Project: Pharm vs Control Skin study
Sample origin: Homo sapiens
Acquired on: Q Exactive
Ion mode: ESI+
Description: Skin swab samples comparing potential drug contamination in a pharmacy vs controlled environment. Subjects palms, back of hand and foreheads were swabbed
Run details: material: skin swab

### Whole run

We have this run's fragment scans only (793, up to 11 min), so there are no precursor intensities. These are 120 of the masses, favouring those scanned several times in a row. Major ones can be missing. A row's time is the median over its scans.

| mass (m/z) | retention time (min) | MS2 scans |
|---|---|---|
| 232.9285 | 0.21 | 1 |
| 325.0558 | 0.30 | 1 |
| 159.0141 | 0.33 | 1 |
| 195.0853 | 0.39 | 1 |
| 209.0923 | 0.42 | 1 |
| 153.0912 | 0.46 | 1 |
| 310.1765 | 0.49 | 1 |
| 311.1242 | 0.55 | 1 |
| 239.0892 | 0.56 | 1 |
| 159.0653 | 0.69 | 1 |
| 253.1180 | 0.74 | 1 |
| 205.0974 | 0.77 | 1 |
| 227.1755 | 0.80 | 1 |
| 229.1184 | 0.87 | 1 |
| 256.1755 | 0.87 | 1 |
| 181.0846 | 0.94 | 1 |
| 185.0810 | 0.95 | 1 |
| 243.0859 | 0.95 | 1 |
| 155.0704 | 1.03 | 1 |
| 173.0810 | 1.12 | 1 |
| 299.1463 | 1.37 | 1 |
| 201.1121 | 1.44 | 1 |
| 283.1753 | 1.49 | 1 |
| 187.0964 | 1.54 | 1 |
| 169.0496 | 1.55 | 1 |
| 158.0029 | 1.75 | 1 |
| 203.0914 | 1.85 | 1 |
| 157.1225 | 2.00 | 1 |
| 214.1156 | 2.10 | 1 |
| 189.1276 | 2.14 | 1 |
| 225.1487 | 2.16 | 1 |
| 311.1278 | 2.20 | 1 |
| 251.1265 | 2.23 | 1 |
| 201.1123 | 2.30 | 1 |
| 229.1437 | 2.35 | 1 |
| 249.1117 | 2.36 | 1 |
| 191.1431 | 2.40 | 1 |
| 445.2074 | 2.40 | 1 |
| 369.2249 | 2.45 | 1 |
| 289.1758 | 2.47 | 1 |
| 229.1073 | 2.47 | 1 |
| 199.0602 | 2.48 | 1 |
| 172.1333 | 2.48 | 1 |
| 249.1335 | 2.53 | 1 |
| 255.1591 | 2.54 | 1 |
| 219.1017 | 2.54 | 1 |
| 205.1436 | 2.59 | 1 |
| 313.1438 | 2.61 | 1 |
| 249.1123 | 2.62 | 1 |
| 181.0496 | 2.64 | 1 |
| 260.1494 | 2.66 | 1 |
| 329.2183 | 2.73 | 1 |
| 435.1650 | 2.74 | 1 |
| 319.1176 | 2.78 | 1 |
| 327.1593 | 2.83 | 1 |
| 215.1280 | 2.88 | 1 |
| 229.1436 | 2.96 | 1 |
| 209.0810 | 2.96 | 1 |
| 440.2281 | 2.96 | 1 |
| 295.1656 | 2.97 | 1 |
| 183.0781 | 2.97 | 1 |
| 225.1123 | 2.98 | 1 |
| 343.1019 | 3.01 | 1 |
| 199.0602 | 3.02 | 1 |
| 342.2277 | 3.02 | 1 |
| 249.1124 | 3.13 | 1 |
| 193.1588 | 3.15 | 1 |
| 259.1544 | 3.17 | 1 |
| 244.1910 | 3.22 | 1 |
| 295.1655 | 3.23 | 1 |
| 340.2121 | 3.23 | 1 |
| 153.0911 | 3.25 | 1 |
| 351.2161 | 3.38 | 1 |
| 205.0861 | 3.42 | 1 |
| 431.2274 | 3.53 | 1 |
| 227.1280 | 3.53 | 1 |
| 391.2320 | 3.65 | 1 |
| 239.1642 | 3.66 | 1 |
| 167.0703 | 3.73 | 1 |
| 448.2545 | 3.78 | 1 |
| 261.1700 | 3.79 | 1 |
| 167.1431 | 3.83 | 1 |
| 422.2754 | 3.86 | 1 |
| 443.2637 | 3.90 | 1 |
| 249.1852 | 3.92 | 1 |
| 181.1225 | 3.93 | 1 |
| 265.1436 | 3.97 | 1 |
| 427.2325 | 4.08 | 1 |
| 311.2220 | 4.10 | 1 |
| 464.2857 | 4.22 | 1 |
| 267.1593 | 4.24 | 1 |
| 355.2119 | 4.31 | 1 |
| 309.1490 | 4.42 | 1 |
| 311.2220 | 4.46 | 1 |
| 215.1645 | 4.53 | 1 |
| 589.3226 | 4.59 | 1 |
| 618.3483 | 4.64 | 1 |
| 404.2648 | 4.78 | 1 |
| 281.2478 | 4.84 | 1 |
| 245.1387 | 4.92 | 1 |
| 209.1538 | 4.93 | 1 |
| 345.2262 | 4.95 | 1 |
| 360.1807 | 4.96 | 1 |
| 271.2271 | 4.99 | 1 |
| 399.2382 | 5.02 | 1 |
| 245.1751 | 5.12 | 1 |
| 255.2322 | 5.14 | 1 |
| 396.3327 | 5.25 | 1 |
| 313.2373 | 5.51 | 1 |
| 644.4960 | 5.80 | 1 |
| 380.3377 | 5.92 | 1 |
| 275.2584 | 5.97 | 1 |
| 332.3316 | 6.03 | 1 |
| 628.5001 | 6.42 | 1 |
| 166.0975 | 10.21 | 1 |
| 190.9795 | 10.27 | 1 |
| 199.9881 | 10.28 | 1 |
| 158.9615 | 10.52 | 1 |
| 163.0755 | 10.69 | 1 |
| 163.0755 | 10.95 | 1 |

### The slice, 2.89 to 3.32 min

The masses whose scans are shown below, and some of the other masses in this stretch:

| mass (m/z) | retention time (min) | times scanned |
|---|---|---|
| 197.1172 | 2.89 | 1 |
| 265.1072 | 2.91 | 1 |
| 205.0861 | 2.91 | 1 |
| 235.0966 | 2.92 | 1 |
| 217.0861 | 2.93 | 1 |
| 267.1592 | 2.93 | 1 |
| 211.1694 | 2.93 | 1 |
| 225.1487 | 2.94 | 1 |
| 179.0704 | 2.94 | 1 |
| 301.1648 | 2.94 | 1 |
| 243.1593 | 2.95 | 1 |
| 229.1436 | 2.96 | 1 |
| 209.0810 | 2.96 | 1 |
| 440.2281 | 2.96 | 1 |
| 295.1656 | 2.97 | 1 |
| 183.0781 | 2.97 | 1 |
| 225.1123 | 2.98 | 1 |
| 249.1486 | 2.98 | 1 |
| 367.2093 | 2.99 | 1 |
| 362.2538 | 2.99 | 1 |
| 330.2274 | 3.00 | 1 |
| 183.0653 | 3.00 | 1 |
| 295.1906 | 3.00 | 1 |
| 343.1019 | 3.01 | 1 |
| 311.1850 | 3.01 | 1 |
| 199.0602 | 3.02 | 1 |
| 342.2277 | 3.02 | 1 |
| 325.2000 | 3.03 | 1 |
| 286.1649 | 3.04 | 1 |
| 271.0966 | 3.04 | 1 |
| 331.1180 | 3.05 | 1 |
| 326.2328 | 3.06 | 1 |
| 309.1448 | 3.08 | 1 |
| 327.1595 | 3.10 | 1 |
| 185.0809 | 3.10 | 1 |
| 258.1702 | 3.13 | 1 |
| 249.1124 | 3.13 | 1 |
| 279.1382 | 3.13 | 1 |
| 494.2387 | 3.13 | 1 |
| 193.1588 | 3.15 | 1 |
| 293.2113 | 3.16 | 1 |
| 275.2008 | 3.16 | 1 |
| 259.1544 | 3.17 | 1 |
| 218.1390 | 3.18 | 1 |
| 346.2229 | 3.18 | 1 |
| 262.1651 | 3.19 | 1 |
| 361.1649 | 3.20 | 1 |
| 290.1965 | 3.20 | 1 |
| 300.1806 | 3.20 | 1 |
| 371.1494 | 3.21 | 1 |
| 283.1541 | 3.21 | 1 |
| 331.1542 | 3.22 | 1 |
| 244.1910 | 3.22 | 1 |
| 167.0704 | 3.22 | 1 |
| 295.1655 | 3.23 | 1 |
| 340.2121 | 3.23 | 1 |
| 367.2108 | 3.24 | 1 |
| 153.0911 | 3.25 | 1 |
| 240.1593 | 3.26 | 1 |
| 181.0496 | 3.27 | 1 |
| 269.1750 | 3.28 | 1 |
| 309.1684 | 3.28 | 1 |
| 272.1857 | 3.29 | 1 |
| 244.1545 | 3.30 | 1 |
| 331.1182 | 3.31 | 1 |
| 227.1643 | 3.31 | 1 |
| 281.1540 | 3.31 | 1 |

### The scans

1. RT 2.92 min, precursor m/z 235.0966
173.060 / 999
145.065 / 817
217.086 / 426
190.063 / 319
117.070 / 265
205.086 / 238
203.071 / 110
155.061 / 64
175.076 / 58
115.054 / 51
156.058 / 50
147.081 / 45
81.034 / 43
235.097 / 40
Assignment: Ion formula C13H15O4+; adduct and structure open. Possibly formed in the source. (p = 1.00).
Annotated peaks: 81.034 C5H5O+; 115.054 C9H7+; 117.070 C9H9+; 145.065 C10H9O+ (C3H6O3 lost); 147.081 C10H11O+ (C3H4O3 lost); 173.060 C11H9O2+ (C2H6O2 lost); 175.076 C11H11O2+ (C2H4O2 lost); 190.063 C11H10O3+•; 203.071 C12H11O3+ (CH4O lost); 205.086 C12H13O3+ (CH2O lost); 217.086 C13H13O3+ (H2O lost); 235.097 C13H15O4+ (precursor)

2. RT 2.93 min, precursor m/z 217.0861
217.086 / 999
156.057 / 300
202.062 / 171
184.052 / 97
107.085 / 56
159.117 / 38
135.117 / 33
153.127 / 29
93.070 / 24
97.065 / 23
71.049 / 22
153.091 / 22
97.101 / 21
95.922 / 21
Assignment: Ion formula C13H13O3+; adduct and structure open. Possibly formed in the source. (p = 1.00).
Annotated peaks: 71.049 C4H7O+; 93.070 C7H9+; 97.065 C6H9O+; 156.057 C11H8O+•; 184.052 C12H8O2+•; 202.062 C12H10O3+•; 217.086 C13H13O3+ (precursor)

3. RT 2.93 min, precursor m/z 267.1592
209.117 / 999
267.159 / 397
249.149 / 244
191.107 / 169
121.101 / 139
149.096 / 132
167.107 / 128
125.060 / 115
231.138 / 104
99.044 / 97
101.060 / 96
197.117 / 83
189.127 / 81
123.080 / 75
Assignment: Ion formula C15H23O4+; adduct and structure open. (p = 1.00).
Annotated peaks: 99.044 C5H7O2+; 101.060 C5H9O2+; 121.101 C9H13+; 123.080 C8H11O+; 125.060 C7H9O2+; 149.096 C10H13O+; 167.107 C10H15O2+; 189.127 C13H17O+ (C2H6O3 lost); 191.107 C12H15O2+ (C3H8O2 lost); 197.117 C11H17O3+ (C4H6O lost); 209.117 C12H17O3+ (C3H6O lost); 231.138 C15H19O2+ (2 H2O lost); 249.149 C15H21O3+ (H2O lost); 267.159 C15H23O4+ (precursor)

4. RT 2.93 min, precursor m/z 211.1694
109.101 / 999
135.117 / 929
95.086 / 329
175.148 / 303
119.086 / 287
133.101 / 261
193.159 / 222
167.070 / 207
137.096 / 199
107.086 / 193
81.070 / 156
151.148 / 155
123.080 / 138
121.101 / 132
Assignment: Ion C13H23O2+, likely [M+H]+ of C13H22O2; structure open. (p = 0.83).
Annotated peaks: 81.070 C6H9+; 95.086 C7H11+; 107.086 C8H11+; 109.101 C8H13+; 121.101 C9H13+ (C4H10O2 lost); 123.080 C8H11O+ (C5H12O lost); 133.101 C10H13+; 135.117 C10H15+ (C3H8O2 lost); 137.096 C9H13O+ (C4H10O lost); 151.148 C11H19+ (C2H4O2 lost); 175.148 C13H19+ (2 H2O lost); 193.159 C13H21O+ (H2O lost)

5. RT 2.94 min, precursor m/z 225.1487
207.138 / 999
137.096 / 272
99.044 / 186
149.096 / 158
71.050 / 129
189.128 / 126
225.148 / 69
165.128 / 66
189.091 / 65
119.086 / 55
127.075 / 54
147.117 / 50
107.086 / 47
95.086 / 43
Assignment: Ion formula C13H21O3+; adduct and structure open. (p = 1.00).
Annotated peaks: 71.050 C4H7O+; 95.086 C7H11+; 99.044 C5H7O2+; 107.086 C8H11+; 119.086 C9H11+; 127.075 C7H11O2+ (C6H10O lost); 137.096 C9H13O+ (C4H8O2 lost); 147.117 C11H15+ (C2H6O3 lost); 149.096 C10H13O+ (C3H8O2 lost); 165.128 C11H17O+ (C2H4O2 lost); 189.128 C13H17O+ (2 H2O lost); 207.138 C13H19O2+ (H2O lost); 225.148 C13H21O3+ (precursor)

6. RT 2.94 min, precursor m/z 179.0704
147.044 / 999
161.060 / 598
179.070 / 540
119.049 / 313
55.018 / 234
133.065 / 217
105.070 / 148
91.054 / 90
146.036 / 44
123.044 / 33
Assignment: Level 2: Coniferyl aldehyde | C10H10O3 | [M+H]+ | COc1cc(C=CC=O)ccc1O.
Annotated peaks: 55.018 C3H3O+; 91.054 C7H7+ benzyl/tropylium; 105.070 C8H9+ (C2H2O3 lost); 119.049 C8H7O+ (C2H4O2 lost); 123.044 C7H7O2+ from *c1ccc(O)c(OC)c1; 133.065 C9H9O+ (CH2O2 lost); 147.044 C9H7O2+ coumaroyl acylium; 161.060 C10H9O2+ (H2O lost); 179.070 C10H11O3+ (precursor)

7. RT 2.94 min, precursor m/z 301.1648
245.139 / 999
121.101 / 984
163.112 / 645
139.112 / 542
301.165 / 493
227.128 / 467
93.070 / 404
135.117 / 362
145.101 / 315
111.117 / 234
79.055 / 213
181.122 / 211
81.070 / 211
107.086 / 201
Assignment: Ion formula C15H25O6+; adduct and structure open. (p = 0.99).
Annotated peaks: 79.055 C6H7+; 81.070 C6H9+; 93.070 C7H9+; 107.086 C8H11+; 111.117 C8H15+; 121.101 C9H13+; 135.117 C10H15+; 139.112 C9H15O+; 145.101 C11H13+; 163.112 C11H15O+; 181.122 C11H17O2+; 227.128 C12H19O4+ (C3H6O2 lost); 245.139 C12H21O5+ (C3H4O lost); 301.165 C15H25O6+ (precursor)

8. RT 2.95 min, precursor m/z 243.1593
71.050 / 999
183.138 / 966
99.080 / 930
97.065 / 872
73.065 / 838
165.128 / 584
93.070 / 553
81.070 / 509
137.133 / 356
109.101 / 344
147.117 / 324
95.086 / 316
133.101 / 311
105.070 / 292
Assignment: Ion C13H23O4+, likely [M+H]+ of C13H22O4; structure open. (p = 0.89).
Annotated peaks: 71.050 C4H7O+; 73.065 C4H9O+; 81.070 C6H9+; 93.070 C7H9+; 95.086 C7H11+; 97.065 C6H9O+; 99.080 C6H11O+; 105.070 C8H9+; 109.101 C8H13+; 133.101 C10H13+; 137.133 C10H17+; 147.117 C11H15+; 165.128 C11H17O+ (C2H6O3 lost); 183.138 C11H19O2+ (C2H4O2 lost)

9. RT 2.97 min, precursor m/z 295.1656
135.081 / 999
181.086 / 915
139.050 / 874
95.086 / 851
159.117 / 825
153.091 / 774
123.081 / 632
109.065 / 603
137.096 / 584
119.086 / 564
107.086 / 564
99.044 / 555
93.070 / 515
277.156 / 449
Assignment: Tentative composition C15H23N2O4+. (p = 0.81).
Annotated peaks: 93.070 C7H9+; 95.086 C7H11+; 99.044 C5H7O2+; 107.086 C8H11+; 109.065 C7H9O+; 119.086 C9H11+; 123.081 C8H11O+; 135.081 C9H11O+; 137.096 C9H13O+; 139.050 C6H7N2O2+; 153.091 C9H13O2+; 159.117 C12H15+; 181.086 C10H13O3+; 277.156 C15H21N2O3+ (H2O lost)

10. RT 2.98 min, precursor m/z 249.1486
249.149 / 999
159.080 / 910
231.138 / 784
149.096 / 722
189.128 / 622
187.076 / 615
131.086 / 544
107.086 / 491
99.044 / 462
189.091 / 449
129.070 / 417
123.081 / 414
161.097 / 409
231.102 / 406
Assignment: Ion formula C15H21O3+; adduct and structure open. (p = 0.99).
Annotated peaks: 99.044 C5H7O2+; 107.086 C8H11+; 123.081 C8H11O+; 129.070 C10H9+; 131.086 C10H11+; 149.096 C10H13O+; 159.080 C11H11O+ (C4H10O2 lost); 161.097 C11H13O+ (C4H8O2 lost); 187.076 C12H11O2+; 189.091 C12H13O2+ (C3H8O lost); 189.128 C13H17O+ (C2H4O2 lost); 231.138 C15H19O2+ (H2O lost); 249.149 C15H21O3+ (precursor)

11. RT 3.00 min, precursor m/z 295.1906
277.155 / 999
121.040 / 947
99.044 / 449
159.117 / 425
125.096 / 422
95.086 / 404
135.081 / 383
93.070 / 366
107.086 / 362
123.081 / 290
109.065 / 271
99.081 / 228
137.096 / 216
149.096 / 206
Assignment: Ion C17H27O4+, likely [M+H]+ of C17H26O4; structure open. (p = 0.75).
Annotated peaks: 93.070 C7H9+; 95.086 C7H11+; 99.044 C5H7O2+; 99.081 C6H11O+; 107.086 C8H11+; 109.065 C7H9O+; 123.081 C8H11O+; 125.096 C8H13O+; 135.081 C9H11O+; 137.096 C9H13O+; 149.096 C10H13O+; 159.117 C12H15+

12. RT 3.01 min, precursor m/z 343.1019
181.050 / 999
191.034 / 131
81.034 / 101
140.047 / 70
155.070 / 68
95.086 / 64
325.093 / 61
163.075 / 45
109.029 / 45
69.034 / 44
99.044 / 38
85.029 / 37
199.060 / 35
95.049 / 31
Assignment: [M+H-H2O]+ of C15H20O10; a weak lead is COc1cc(C(=O)OCC2OC(O)C(O)C(O)C2O)cc(OC)c1O or something close to it. (p = 0.56). Likely class: Tannins.
Annotated peaks: 69.034 C4H5O+; 81.034 C5H5O+; 95.086 C7H11+; 109.029 C6H5O2+; 155.070 C8H11O3+; 163.075 C10H11O2+; 181.050 C9H9O4+; 191.034 C10H7O4+; 325.093 C15H17O8+ (H2O lost)

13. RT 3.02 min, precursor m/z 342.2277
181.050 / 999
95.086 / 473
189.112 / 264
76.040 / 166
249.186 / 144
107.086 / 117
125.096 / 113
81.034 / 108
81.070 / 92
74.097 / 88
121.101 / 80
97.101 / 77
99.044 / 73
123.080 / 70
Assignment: Tentative composition C18H32NO5+. This ion alone may not settle the call. (p = 0.88).
Annotated peaks: 81.034 C5H5O+; 81.070 C6H9+; 95.086 C7H11+; 97.101 C7H13+; 99.044 C5H7O2+; 107.086 C8H11+; 121.101 C9H13+; 123.080 C8H11O+; 125.096 C8H13O+; 181.050 C9H9O4+; 189.112 C9H17O4+; 249.186 C16H25O2+ (C2H7NO3 lost)

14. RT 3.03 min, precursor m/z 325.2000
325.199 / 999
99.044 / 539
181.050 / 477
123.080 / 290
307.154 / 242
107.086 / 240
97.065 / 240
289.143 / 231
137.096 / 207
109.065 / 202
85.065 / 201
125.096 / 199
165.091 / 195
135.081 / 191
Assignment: Fragments with one fitting formula: 137.096 C9H13O+, 135.081 C9H11O+, 125.096 C8H13O+, 123.080 C8H11O+, 109.065 C7H9O+, 107.086 C8H11+, 99.044 C5H7O2+, 97.065 C6H9O+, 85.065 C5H9O+. No confident formula. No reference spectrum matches. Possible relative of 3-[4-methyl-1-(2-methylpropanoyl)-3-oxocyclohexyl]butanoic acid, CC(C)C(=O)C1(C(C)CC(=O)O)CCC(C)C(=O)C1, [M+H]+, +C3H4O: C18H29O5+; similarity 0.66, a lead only.

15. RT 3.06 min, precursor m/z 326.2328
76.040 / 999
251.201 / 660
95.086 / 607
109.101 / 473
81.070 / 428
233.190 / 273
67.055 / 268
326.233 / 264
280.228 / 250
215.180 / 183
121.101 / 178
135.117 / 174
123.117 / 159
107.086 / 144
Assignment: Ion formula C18H32NO4+; adduct and structure open. (p = 0.99). Likely class: Carboxylic acids and derivatives.
Annotated peaks: 67.055 C5H7+; 76.040 C2H6NO2+; 81.070 C6H9+; 95.086 C7H11+; 107.086 C8H11+; 109.101 C8H13+; 121.101 C9H13+; 123.117 C9H15+; 135.117 C10H15+; 215.180 C16H23+; 233.190 C16H25O+ (C2H7NO3 lost); 251.201 C16H27O2+ (C2H5NO2 lost); 280.228 C17H30NO2+ (CH2O2 lost); 326.233 C18H32NO4+ (precursor)

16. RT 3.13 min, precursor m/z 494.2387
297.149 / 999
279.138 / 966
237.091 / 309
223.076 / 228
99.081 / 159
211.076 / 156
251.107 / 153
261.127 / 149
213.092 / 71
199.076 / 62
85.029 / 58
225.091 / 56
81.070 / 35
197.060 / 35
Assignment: [M+NH4]+ of C25H32O9; a weak lead is OCC1OC(OC2CCc3ccc(O)c(c3)-c3cc(ccc3O)CCC(O)C2)C(O)C(O)C1O or something close to it. (p = 0.51).
Ranked candidates for C25H32O9 [M+NH4]+: OCC1OC(OC2CCc3ccc(O)c(c3)-c3cc(ccc3O)CCC(O)C2)C(O)C(O)C1O (26%); other (74%)
Annotated peaks: 85.029 C4H5O2+; 99.081 C6H11O+; 199.076 C13H11O2+; 211.076 C14H11O2+; 213.092 C14H13O2+; 223.076 C15H11O2+; 225.091 C15H13O2+; 237.091 C16H13O2+; 251.107 C17H15O2+; 261.127 C19H17O+; 297.149 C19H21O3+

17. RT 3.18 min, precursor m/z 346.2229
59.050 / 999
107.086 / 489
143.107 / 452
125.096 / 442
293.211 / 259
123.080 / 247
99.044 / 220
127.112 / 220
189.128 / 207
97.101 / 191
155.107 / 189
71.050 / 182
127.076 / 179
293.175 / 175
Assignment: Ion C17H32NO6+, likely [M+NH4]+ of C17H28O6; structure open. (p = 0.85).
Annotated peaks: 59.050 C3H7O+; 71.050 C4H7O+; 97.101 C7H13+; 99.044 C5H7O2+; 107.086 C8H11+; 123.080 C8H11O+; 125.096 C8H13O+; 127.076 C7H11O2+; 127.112 C8H15O+; 143.107 C8H15O2+; 155.107 C9H15O2+; 189.128 C13H17O+; 293.175 C17H25O4+ (2 H2O + NH3 lost)

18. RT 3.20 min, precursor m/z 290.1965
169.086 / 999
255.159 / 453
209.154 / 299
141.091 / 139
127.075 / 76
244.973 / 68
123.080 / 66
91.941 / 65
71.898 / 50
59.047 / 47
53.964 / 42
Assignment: Ion C14H28NO5+, likely [M+NH4]+ of C14H24O5; structure open. Much of the strong signal is not assigned to this ion.

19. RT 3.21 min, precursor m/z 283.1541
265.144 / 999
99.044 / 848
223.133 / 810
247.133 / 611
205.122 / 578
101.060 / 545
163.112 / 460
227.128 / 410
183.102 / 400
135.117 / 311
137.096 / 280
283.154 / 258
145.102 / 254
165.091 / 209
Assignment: Ion formula C15H23O5+; adduct and structure open. (p = 1.00).
Annotated peaks: 99.044 C5H7O2+; 101.060 C5H9O2+; 135.117 C10H15+; 137.096 C9H13O+; 145.102 C11H13+; 163.112 C11H15O+; 165.091 C10H13O2+; 183.102 C10H15O3+; 205.122 C13H17O2+ (C2H6O3 lost); 223.133 C13H19O3+ (C2H4O2 lost); 227.128 C12H19O4+ (C3H4O lost); 247.133 C15H19O3+ (2 H2O lost); 265.144 C15H21O4+ (H2O lost); 283.154 C15H23O5+ (precursor)

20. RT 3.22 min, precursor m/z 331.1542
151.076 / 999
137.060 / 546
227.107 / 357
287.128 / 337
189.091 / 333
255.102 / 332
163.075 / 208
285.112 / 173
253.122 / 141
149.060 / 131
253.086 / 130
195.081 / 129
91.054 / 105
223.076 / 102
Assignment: Ion formula C19H23O5+; adduct and structure open. (p = 1.00).
Annotated peaks: 91.054 C7H7+; 137.060 C8H9O2+; 149.060 C9H9O2+; 151.076 C9H11O2+; 163.075 C10H11O2+; 189.091 C12H13O2+; 195.081 C14H11O+; 227.107 C15H15O2+; 253.086 C16H13O3+; 253.122 C17H17O2+ (C2H6O3 lost); 255.102 C16H15O3+ (C3H8O2 lost); 285.112 C17H17O4+ (C2H6O lost); 287.128 C17H19O4+ (C2H4O lost)

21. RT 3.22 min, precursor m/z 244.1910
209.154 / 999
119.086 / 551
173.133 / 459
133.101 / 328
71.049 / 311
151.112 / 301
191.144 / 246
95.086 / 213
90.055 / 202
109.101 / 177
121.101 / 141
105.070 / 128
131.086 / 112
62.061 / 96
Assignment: Ion formula C13H26NO3+; adduct and structure open. (p = 1.00).
Annotated peaks: 71.049 C4H7O+; 95.086 C7H11+; 105.070 C8H9+; 109.101 C8H13+; 119.086 C9H11+; 121.101 C9H13+; 131.086 C10H11+; 133.101 C10H13+; 151.112 C10H15O+; 173.133 C13H17+; 191.144 C13H19O+ (2 H2O + NH3 lost); 209.154 C13H21O2+ (H2O + NH3 lost)

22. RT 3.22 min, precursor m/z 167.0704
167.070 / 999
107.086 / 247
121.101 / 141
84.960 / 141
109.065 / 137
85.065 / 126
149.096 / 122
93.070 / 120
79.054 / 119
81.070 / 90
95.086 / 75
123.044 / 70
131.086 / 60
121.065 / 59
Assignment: Ion formula C9H11O3+; adduct and structure open. Possibly formed in the source. (p = 1.00).
Annotated peaks: 79.054 C6H7+ (C3H4O3 lost); 81.070 C6H9+ (C3H2O3 lost); 85.065 C5H9O+ (C4H2O2 lost); 93.070 C7H9+ (C2H2O3 lost); 95.086 C7H11+ (C2O3 lost); 109.065 C7H9O+ (C2H2O2 lost); 121.065 C8H9O+ (CH2O2 lost); 123.044 C7H7O2+ (C2H4O lost); 167.070 C9H11O3+ (precursor)

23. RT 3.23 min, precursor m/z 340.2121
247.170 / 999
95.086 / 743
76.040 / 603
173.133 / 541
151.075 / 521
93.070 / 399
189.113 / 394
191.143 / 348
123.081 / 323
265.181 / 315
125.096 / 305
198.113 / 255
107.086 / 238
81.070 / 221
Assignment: Ion formula C18H30NO5+; adduct and structure open. (p = 0.93). Likely class: Carboxylic acids and derivatives.
Annotated peaks: 76.040 C2H6NO2+; 81.070 C6H9+; 93.070 C7H9+; 95.086 C7H11+; 107.086 C8H11+; 123.081 C8H11O+; 125.096 C8H13O+; 151.075 C9H11O2+; 173.133 C13H17+; 189.113 C9H17O4+; 191.143 C13H19O+; 198.113 C10H16NO3+; 247.170 C16H23O2+ (C2H7NO3 lost); 265.181 C16H25O3+ (C2H5NO2 lost)

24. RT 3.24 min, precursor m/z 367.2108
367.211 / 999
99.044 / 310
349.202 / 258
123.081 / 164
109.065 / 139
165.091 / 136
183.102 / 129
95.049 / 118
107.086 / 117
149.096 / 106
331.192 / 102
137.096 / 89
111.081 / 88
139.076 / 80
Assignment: Ion C18H32NaO6+, likely [M+Na]+ of C18H32O6; structure open. (p = 0.73).
Annotated peaks: 95.049 C6H7O+; 99.044 C5H7O2+; 107.086 C8H11+; 109.065 C7H9O+; 111.081 C7H11O+; 123.081 C8H11O+; 137.096 C9H13O+; 139.076 C8H11O2+; 149.096 C10H13O+; 165.091 C10H13O2+; 183.102 C10H15O3+; 367.211 C18H32NaO6+ (precursor)

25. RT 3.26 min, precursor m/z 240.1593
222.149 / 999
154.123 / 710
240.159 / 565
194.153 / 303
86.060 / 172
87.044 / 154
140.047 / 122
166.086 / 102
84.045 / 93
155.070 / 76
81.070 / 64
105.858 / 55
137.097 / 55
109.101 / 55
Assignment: Ion C13H22NO3+, likely [M+H]+ of C13H21NO3; structure open. (p = 0.78).
Annotated peaks: 81.070 C6H9+; 84.045 C4H6NO+; 86.060 C4H8NO+; 87.044 C4H7O2+; 109.101 C8H13+; 137.097 C9H13O+; 140.047 C7H8O3+•; 154.123 C9H16NO+ (C4H6O2 lost); 155.070 C8H11O3+ (C5H11N lost); 166.086 C9H12NO2+ (C4H10O lost); 194.153 C12H20NO+ (CH2O2 lost); 222.149 C13H20NO2+ (H2O lost); 240.159 C13H22NO3+ (precursor)

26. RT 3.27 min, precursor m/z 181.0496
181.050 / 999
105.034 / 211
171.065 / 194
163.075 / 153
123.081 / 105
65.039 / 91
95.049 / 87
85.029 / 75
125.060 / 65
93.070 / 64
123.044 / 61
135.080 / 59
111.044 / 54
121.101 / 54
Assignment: [M+H-H2O]+ of C9H10O5; best candidate, uncertain: Syringic acid, COc1cc(C(=O)O)cc(OC)c1O. (p = 0.53).
Ranked candidates for C9H10O5 [M+H-H2O]+: Syringic acid, COc1cc(C(=O)O)cc(OC)c1O (53%); 3-Hydroxy-4,5-dimethoxybenzoic acid, COc1cc(C(=O)O)cc(O)c1OC (3%); other (44%)
Annotated peaks: 65.039 C5H5+; 85.029 C4H5O2+ (C5H4O2 lost); 93.070 C7H9+ (C2O4 lost); 95.049 C6H7O+ (C3H2O3 lost); 105.034 C7H5O+ (C2H4O3 lost); 111.044 C6H7O2+ (C3H2O2 lost); 123.044 C7H7O2+ (C2H2O2 lost); 125.060 C7H9O2+ (C2O2 lost); 181.050 C9H9O4+ (precursor)

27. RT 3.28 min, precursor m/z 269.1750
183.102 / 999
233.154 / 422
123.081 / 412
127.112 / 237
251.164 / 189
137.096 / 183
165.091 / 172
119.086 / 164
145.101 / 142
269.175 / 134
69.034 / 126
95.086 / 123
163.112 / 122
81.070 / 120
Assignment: Ion formula C15H25O4+; adduct and structure open. (p = 1.00).
Annotated peaks: 69.034 C4H5O+; 81.070 C6H9+; 95.086 C7H11+; 119.086 C9H11+; 123.081 C8H11O+; 127.112 C8H15O+; 137.096 C9H13O+; 145.101 C11H13+; 163.112 C11H15O+; 165.091 C10H13O2+; 183.102 C10H15O3+ (C5H10O lost); 233.154 C15H21O2+ (2 H2O lost); 251.164 C15H23O3+ (H2O lost); 269.175 C15H25O4+ (precursor)

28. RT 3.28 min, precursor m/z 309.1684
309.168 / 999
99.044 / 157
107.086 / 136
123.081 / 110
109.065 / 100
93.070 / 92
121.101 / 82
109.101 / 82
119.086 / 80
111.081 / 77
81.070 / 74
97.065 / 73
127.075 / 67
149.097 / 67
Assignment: Fragments with one fitting formula: 149.097 C10H13O+, 127.075 C7H11O2+, 123.081 C8H11O+, 121.101 C9H13+, 119.086 C9H11+, 111.081 C7H11O+, 109.101 C8H13+, 109.065 C7H9O+, 107.086 C8H11+, 99.044 C5H7O2+, 97.065 C6H9O+, 93.070 C7H9+, 81.070 C6H9+. No confident formula. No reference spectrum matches.

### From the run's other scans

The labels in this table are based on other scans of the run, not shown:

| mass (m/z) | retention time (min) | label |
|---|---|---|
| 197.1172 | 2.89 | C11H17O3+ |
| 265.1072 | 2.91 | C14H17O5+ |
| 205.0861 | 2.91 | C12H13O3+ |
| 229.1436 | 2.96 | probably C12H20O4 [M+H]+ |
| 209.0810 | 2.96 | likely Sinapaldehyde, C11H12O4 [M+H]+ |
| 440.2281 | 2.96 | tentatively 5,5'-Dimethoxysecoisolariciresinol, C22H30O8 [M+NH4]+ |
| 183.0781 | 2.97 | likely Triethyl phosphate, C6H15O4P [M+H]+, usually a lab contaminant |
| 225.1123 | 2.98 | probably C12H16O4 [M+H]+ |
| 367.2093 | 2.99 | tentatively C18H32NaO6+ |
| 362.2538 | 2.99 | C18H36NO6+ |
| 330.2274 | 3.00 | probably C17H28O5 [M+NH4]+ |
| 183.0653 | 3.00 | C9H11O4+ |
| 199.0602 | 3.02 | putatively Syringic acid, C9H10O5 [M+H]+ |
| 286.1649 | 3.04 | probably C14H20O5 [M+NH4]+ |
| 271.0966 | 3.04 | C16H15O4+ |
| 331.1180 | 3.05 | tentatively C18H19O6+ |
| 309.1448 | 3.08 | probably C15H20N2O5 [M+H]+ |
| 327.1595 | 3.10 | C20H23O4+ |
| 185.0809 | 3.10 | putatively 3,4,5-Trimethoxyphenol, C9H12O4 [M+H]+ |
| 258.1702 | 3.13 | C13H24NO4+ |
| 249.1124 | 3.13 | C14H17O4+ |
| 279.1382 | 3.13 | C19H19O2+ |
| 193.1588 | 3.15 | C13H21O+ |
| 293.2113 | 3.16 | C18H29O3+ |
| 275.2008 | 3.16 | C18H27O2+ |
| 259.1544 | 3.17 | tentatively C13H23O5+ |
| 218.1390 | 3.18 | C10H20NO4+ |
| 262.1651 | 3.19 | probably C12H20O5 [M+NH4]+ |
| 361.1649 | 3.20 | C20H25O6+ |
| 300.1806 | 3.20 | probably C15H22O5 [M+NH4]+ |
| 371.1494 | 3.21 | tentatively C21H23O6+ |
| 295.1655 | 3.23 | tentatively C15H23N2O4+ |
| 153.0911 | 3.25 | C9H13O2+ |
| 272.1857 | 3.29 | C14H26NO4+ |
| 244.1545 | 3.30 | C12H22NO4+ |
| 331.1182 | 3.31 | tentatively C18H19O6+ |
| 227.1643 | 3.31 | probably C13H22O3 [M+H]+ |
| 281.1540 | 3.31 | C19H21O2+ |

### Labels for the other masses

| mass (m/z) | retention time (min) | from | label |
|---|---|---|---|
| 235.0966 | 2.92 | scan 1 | C13H15O4+ |
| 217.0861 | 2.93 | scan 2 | C13H13O3+ |
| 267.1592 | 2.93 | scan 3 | C15H23O4+ |
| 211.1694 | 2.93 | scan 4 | probably C13H22O2 [M+H]+ |
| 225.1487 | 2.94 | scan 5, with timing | probably [M+H-H2O]+ of the molecule that gives 243.1593 (C13H22O4) |
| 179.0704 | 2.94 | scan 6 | putatively Coniferyl aldehyde, C10H10O3 [M+H]+ |
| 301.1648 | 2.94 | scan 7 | C15H25O6+ |
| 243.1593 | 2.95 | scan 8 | probably C13H22O4 [M+H]+ |
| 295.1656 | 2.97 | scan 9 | tentatively C15H23N2O4+ |
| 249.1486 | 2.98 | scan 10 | C15H21O3+ |
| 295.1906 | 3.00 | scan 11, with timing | probably [M+H-H2O]+ of the molecule that gives 330.2274 (C17H28O5) |
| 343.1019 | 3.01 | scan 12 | tentatively COc1cc(C(=O)OCC2OC(O)C(O)C(O)C2O)cc(OC)c1O or an isomer, C15H20O10 [M+H-H2O]+ |
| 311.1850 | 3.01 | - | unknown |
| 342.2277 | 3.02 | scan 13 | tentatively C18H32NO5+ |
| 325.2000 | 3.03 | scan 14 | unknown |
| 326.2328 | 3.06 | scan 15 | C18H32NO4+ |
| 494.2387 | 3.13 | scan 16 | tentatively OCC1OC(OC2CCc3ccc(O)c(c3)-c3cc(ccc3O)CCC(O)C2)C(O)C(O)C1O or an isomer, C25H32O9 [M+NH4]+ |
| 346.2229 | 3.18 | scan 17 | probably C17H28O6 [M+NH4]+ |
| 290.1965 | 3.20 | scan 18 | probably C14H24O5 [M+NH4]+ (the spectrum may be mixed) |
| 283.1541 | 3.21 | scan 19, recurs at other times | C15H23O5+ (perhaps background, or a peak's tail) |
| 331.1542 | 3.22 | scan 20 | C19H23O5+ |
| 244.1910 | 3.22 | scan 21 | C13H26NO3+ |
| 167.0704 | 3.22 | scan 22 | C9H11O3+ |
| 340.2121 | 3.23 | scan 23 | C18H30NO5+ |
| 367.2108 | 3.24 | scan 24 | probably C18H32O6 [M+Na]+ |
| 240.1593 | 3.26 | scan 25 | probably C13H21NO3 [M+H]+ |
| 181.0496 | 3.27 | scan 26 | tentatively Syringic acid, C9H10O5 [M+H-H2O]+ |
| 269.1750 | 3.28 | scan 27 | C15H25O4+ |
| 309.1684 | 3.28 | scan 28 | unknown |

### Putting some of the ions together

- At 2.95 min, 2 masses probably come from one molecule, C13H22O4: 243.1593 [M+H]+ and 225.1487 [M+H-H2O]+.
- At 3.00 min, 2 masses probably come from one molecule, C17H28O5: 330.2274 [M+NH4]+ and 295.1906 [M+H-H2O]+.